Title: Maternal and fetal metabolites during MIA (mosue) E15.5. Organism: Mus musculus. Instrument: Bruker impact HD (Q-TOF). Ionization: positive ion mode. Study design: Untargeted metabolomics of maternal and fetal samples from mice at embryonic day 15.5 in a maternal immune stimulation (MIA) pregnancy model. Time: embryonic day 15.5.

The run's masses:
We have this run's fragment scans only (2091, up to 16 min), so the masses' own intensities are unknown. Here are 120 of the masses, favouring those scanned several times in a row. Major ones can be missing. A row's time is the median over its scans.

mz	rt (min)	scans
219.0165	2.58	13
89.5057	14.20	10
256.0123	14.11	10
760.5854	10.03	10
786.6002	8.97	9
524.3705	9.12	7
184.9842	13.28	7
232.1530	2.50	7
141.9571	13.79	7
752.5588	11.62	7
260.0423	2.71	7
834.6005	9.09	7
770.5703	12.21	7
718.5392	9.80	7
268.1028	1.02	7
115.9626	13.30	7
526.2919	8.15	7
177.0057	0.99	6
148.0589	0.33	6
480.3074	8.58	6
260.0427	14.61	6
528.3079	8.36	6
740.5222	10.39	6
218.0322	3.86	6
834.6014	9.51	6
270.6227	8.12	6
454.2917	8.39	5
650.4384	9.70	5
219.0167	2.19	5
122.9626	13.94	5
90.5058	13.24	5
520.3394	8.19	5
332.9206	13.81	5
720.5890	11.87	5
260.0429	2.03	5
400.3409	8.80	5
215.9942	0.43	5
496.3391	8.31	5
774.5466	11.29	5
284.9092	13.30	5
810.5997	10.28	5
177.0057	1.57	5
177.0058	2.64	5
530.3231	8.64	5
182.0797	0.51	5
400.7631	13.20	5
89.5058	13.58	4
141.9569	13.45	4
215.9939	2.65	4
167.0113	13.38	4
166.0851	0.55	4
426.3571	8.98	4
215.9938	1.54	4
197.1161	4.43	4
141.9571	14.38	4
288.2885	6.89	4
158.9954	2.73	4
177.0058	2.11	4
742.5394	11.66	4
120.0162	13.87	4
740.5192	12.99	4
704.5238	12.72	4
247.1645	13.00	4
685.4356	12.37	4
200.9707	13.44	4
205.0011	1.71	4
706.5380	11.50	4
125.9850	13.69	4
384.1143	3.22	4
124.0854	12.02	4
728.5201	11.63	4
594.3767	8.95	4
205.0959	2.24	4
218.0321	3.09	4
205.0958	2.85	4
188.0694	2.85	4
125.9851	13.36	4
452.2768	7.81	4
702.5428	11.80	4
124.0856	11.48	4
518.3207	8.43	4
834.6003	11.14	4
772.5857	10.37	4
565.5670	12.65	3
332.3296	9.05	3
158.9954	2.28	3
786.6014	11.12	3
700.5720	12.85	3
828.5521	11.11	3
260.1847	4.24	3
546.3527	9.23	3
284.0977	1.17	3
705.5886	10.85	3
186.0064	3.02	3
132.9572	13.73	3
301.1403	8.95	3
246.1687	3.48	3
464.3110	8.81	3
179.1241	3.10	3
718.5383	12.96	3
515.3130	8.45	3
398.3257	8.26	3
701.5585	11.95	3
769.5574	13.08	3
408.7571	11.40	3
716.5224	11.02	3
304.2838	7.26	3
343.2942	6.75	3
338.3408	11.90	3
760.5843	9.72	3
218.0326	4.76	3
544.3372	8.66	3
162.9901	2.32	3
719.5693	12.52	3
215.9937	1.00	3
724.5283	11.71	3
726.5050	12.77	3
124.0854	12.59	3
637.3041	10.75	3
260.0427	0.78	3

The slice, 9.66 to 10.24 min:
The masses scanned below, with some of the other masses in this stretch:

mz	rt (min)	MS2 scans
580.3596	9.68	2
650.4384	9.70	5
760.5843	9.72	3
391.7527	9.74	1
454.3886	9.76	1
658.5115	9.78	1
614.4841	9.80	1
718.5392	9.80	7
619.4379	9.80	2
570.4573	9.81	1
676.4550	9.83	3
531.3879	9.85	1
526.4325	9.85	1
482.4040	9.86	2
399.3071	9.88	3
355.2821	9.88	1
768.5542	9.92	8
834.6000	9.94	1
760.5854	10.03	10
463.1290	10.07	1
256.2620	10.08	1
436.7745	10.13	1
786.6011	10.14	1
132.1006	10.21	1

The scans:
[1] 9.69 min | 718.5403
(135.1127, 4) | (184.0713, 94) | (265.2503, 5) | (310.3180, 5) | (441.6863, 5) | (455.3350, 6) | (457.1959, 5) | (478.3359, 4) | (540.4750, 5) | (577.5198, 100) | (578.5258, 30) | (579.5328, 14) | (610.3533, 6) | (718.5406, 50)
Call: Ion formula C39H77NO8P+; adduct and structure open. Likely class: Glycerophospholipids.
Peaks:
718.5406: C39H77NO8P+ (precursor)
579.5328: C37H71O4+
577.5198: C37H69O4+
540.4750: C36H62NO2+
265.2503: C18H33O+
184.0713: C5H15NO4P+

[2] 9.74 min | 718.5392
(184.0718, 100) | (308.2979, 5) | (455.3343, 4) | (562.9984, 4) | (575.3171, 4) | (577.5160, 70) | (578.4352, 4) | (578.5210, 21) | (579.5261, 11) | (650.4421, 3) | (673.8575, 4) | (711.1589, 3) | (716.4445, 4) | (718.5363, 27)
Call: Ion formula C39H77NO8P+; adduct and structure open. Likely class: Glycerophospholipids.
Peaks:
718.5363: C39H77NO8P+ (precursor)
577.5160: C37H69O4+
184.0718: C5H15NO4P+

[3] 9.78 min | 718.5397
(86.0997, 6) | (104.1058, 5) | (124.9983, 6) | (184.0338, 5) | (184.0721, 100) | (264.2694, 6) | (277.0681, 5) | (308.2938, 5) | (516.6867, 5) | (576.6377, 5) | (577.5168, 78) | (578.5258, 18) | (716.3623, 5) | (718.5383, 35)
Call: Ion formula C39H77NO8P+; adduct and structure open. Likely class: Glycerophospholipids.
Peaks:
718.5383: C39H77NO8P+ (precursor)
578.5258: C33H73NO4P+
577.5168: C37H69O4+
308.2938: C20H38NO+
184.0721: C5H15NO4P+
124.9983: C2H6O4P+
104.1058: C5H14NO+

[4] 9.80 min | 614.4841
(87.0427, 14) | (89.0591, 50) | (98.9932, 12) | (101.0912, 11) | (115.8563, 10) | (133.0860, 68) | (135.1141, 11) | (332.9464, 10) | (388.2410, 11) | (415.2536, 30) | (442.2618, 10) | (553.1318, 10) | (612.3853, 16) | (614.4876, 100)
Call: No confident match or formula.

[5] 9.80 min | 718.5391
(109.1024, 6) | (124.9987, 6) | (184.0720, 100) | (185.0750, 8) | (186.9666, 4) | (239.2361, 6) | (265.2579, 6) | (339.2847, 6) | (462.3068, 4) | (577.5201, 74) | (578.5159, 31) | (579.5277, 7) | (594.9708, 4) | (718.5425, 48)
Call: Ion formula C39H77NO8P+; adduct and structure open. Likely class: Glycerophospholipids.
Peaks:
577.5201: C37H69O4+
339.2847: C21H39O3+
239.2361: C16H31O+
184.0720: C5H15NO4P+
124.9987: C2H6O4P+

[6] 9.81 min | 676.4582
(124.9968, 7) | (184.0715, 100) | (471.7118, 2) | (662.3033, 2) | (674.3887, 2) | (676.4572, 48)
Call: Ion C35H67NO9P+, likely [M+H]+ of C35H66NO9P; structure open. Likely class: Glycerophospholipids. A better scan would help confirm this.
Peaks:
676.4572: C35H67NO9P+ (precursor)
184.0715: C5H15NO4P+

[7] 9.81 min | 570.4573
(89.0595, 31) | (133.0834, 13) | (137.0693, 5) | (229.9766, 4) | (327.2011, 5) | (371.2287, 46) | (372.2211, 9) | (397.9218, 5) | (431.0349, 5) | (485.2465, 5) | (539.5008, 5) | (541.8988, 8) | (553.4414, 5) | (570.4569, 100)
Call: No confident match or formula.

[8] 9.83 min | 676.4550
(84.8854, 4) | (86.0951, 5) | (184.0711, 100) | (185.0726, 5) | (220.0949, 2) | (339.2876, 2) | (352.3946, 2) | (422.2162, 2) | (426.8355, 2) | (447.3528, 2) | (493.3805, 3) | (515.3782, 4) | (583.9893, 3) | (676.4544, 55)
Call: Ion C35H67NO9P+, likely [M+H]+ of C35H66NO9P; structure open. Likely class: Glycerophospholipids.
Peaks:
676.4544: C35H67NO9P+ (precursor)
184.0711: C5H15NO4P+
86.0951: C5H12N+

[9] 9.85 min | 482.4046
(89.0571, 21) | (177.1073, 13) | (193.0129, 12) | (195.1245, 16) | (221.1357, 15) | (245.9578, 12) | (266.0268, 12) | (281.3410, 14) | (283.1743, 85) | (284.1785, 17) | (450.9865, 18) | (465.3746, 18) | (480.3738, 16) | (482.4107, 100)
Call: Losses from the precursor: NH3 to 465.3746.

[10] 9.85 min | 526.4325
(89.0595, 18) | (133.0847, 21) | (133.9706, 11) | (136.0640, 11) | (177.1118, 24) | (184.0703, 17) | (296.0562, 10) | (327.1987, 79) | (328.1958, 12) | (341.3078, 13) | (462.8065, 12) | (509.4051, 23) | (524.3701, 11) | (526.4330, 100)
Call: Losses from the precursor: NH3 to 509.4051.

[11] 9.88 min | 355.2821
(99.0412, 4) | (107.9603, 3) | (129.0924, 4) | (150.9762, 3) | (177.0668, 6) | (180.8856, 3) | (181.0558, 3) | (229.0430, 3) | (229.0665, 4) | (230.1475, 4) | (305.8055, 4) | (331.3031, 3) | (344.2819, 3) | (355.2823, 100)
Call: Ion formula C21H39O4+; adduct and structure open. A better scan would help confirm this.

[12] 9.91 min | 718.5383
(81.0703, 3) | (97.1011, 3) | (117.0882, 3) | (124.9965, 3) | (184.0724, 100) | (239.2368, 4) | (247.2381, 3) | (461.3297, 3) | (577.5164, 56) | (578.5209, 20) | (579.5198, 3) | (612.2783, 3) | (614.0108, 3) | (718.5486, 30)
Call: Ion formula C39H77NO8P+; adduct and structure open. Likely class: Glycerophospholipids.
Peaks:
577.5164: C37H69O4+
184.0724: C5H15NO4P+

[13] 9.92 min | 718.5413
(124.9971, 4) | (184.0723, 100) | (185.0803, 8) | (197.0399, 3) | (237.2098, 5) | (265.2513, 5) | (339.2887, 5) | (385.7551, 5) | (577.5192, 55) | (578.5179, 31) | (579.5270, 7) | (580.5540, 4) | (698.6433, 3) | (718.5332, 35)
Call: Ion formula C39H77NO8P+; adduct and structure open. Likely class: Glycerophospholipids.
Peaks:
718.5332: C39H77NO8P+ (precursor)
578.5179: C33H73NO4P+
577.5192: C37H69O4+
339.2887: C21H39O3+
265.2513: C18H33O+
185.0803: C9H13O4+
184.0723: C5H15NO4P+

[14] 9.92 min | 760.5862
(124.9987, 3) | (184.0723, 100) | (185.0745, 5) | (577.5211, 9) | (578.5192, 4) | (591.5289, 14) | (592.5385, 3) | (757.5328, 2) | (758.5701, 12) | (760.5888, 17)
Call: Lipid: PC 34:1 (C42H82NO8P, [M+H]+).
Peaks:
760.5888: C42H83NO8P+ (precursor)
591.5289: C38H71O4+
578.5192: C33H73NO4P+
184.0723: C5H15NO4P+

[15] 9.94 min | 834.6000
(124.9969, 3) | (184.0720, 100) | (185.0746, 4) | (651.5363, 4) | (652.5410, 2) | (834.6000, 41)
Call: Fragments are those of a phosphatidylcholine. Mass fits PC 40:6, C48H84NO8P, as [M+H]+.
Peaks:
834.6000: C48H85NO8P+ (precursor)
184.0720: C5H15NO4P+

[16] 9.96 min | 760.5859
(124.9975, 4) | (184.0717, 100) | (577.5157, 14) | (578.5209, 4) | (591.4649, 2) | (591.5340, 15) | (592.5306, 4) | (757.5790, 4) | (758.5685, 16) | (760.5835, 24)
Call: Lipid: PC 34:1 (C42H82NO8P, [M+H]+).
Peaks:
760.5835: C42H83NO8P+ (precursor)
591.5340: C38H71O4+
577.5157: C37H69O4+
184.0717: C5H15NO4P+
124.9975: C2H6O4P+

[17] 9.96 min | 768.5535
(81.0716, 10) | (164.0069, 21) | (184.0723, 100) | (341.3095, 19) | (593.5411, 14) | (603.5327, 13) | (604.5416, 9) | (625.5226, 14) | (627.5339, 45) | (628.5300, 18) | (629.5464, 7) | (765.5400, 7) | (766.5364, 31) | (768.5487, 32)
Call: Ion formula C43H79NO8P+; adduct and structure open. Likely class: Glycerophospholipids.
Peaks:
768.5487: C43H79NO8P+ (precursor)
629.5464: C41H73O4+
627.5339: C41H71O4+
603.5327: C39H71O4+
184.0723: C5H15NO4P+

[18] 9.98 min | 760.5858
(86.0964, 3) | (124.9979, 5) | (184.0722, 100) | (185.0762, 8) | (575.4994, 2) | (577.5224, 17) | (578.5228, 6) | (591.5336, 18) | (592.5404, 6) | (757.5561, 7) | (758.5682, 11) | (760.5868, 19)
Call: Fragments are those of a phosphatidylcholine. Mass fits PC 34:1, C42H82NO8P, as [M+H]+. Sum composition; the individual chains are not resolved.
Peaks:
760.5868: C42H83NO8P+ (precursor)
591.5336: C38H71O4+
184.0722: C5H15NO4P+
124.9979: C2H6O4P+

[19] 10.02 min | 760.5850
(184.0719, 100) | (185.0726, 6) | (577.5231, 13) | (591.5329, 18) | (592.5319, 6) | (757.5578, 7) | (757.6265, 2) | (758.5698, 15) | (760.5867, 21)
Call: phosphatidylcholine; PC 34:1; C42H82NO8P; [M+H]+.
Peaks:
760.5867: C42H83NO8P+ (precursor)
591.5329: C38H71O4+
577.5231: C34H74O4P+
184.0719: C5H15NO4P+

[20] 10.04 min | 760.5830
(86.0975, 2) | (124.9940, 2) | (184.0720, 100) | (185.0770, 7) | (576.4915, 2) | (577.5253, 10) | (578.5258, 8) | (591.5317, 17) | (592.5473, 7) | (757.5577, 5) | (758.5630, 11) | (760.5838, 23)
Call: Level 3: PC 34:1 | C42H82NO8P | [M+H]+.
Peaks:
760.5838: C42H83NO8P+ (precursor)
591.5317: C38H71O4+
184.0720: C5H15NO4P+

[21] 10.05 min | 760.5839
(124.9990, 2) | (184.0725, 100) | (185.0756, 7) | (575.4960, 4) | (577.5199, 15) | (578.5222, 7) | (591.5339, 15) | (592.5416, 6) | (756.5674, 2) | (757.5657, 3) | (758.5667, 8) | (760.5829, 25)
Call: Level 3: PC 34:1 | C42H82NO8P | [M+H]+. Sum composition; the individual chains are not resolved.
Peaks:
760.5829: C42H83NO8P+ (precursor)
591.5339: C38H71O4+
184.0725: C5H15NO4P+

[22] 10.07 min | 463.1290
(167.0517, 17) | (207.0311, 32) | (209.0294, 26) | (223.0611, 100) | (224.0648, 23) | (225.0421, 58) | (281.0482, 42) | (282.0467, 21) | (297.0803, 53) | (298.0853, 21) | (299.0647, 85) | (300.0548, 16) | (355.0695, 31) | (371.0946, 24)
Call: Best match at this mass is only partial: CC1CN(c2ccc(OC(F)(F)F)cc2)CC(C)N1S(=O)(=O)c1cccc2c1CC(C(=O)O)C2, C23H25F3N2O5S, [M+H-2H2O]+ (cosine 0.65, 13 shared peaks).

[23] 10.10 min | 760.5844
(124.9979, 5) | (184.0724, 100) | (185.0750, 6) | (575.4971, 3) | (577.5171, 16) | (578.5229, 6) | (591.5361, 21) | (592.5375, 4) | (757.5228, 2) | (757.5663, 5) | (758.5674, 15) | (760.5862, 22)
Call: [M+H]+ of PC 34:1, C42H82NO8P (rule-based lipid annotation).
Peaks:
760.5862: C42H83NO8P+ (precursor)
577.5171: C37H69O4+
184.0724: C5H15NO4P+
124.9979: C2H6O4P+

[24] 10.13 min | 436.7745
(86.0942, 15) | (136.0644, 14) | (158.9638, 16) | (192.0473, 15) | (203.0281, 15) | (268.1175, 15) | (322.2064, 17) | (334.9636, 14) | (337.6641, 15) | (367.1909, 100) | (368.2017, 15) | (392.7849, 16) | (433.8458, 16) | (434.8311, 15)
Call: Losses from the precursor: CO2 to 392.7849.

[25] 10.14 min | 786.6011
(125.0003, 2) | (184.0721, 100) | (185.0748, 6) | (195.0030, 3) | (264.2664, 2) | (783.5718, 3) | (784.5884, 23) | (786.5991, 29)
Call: Level 3: PC 36:2 | C44H84NO8P | [M+H]+.
Peaks:
786.5991: C44H85NO8P+ (precursor)
184.0721: C5H15NO4P+

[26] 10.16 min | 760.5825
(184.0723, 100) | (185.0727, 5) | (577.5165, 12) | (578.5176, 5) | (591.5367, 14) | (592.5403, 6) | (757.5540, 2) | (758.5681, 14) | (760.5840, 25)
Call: phosphatidylcholine; PC 34:1; C42H82NO8P; [M+H]+.
Peaks:
760.5840: C42H83NO8P+ (precursor)
577.5165: C37H69O4+
184.0723: C5H15NO4P+

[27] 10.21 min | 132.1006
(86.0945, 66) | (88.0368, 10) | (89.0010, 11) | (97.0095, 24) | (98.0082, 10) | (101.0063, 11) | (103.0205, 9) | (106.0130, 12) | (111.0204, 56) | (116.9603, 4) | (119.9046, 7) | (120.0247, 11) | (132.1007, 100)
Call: Ion C6H14NO2+, likely [M+H]+ of C6H13NO2; structure open.

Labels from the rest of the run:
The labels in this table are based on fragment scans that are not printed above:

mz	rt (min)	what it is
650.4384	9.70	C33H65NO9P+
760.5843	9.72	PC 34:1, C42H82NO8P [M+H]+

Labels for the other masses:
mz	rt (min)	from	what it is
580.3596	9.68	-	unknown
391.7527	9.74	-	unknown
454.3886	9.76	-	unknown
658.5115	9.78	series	likely an ethoxylated polymer, in a series 44.026 Da apart in neutral mass
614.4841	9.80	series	likely an ethoxylated polymer, in a series 44.026 Da apart in neutral mass
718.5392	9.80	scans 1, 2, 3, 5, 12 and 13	C39H77NO8P+
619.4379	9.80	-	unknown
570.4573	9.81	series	likely an ethoxylated polymer, in a series 44.026 Da apart in neutral mass
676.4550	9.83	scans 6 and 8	probably C35H66NO9P [M+H]+
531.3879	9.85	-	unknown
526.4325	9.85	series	likely an ethoxylated polymer, in a series 44.026 Da apart in neutral mass
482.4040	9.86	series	likely an ethoxylated polymer, in a series 44.026 Da apart in neutral mass
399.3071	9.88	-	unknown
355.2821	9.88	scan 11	probably C21H39O4+
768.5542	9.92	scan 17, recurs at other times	C43H79NO8P+ (perhaps background, or a peak's tail)
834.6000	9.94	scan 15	PC 40:6, C48H84NO8P [M+H]+
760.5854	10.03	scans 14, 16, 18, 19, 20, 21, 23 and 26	PC 34:1, C42H82NO8P [M+H]+
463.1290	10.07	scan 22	unknown
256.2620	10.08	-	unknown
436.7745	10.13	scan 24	unknown
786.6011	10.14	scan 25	PC 36:2, C44H84NO8P [M+H]+
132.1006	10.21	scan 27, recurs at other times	probably C6H13NO2 [M+H]+ (perhaps background, or a peak's tail)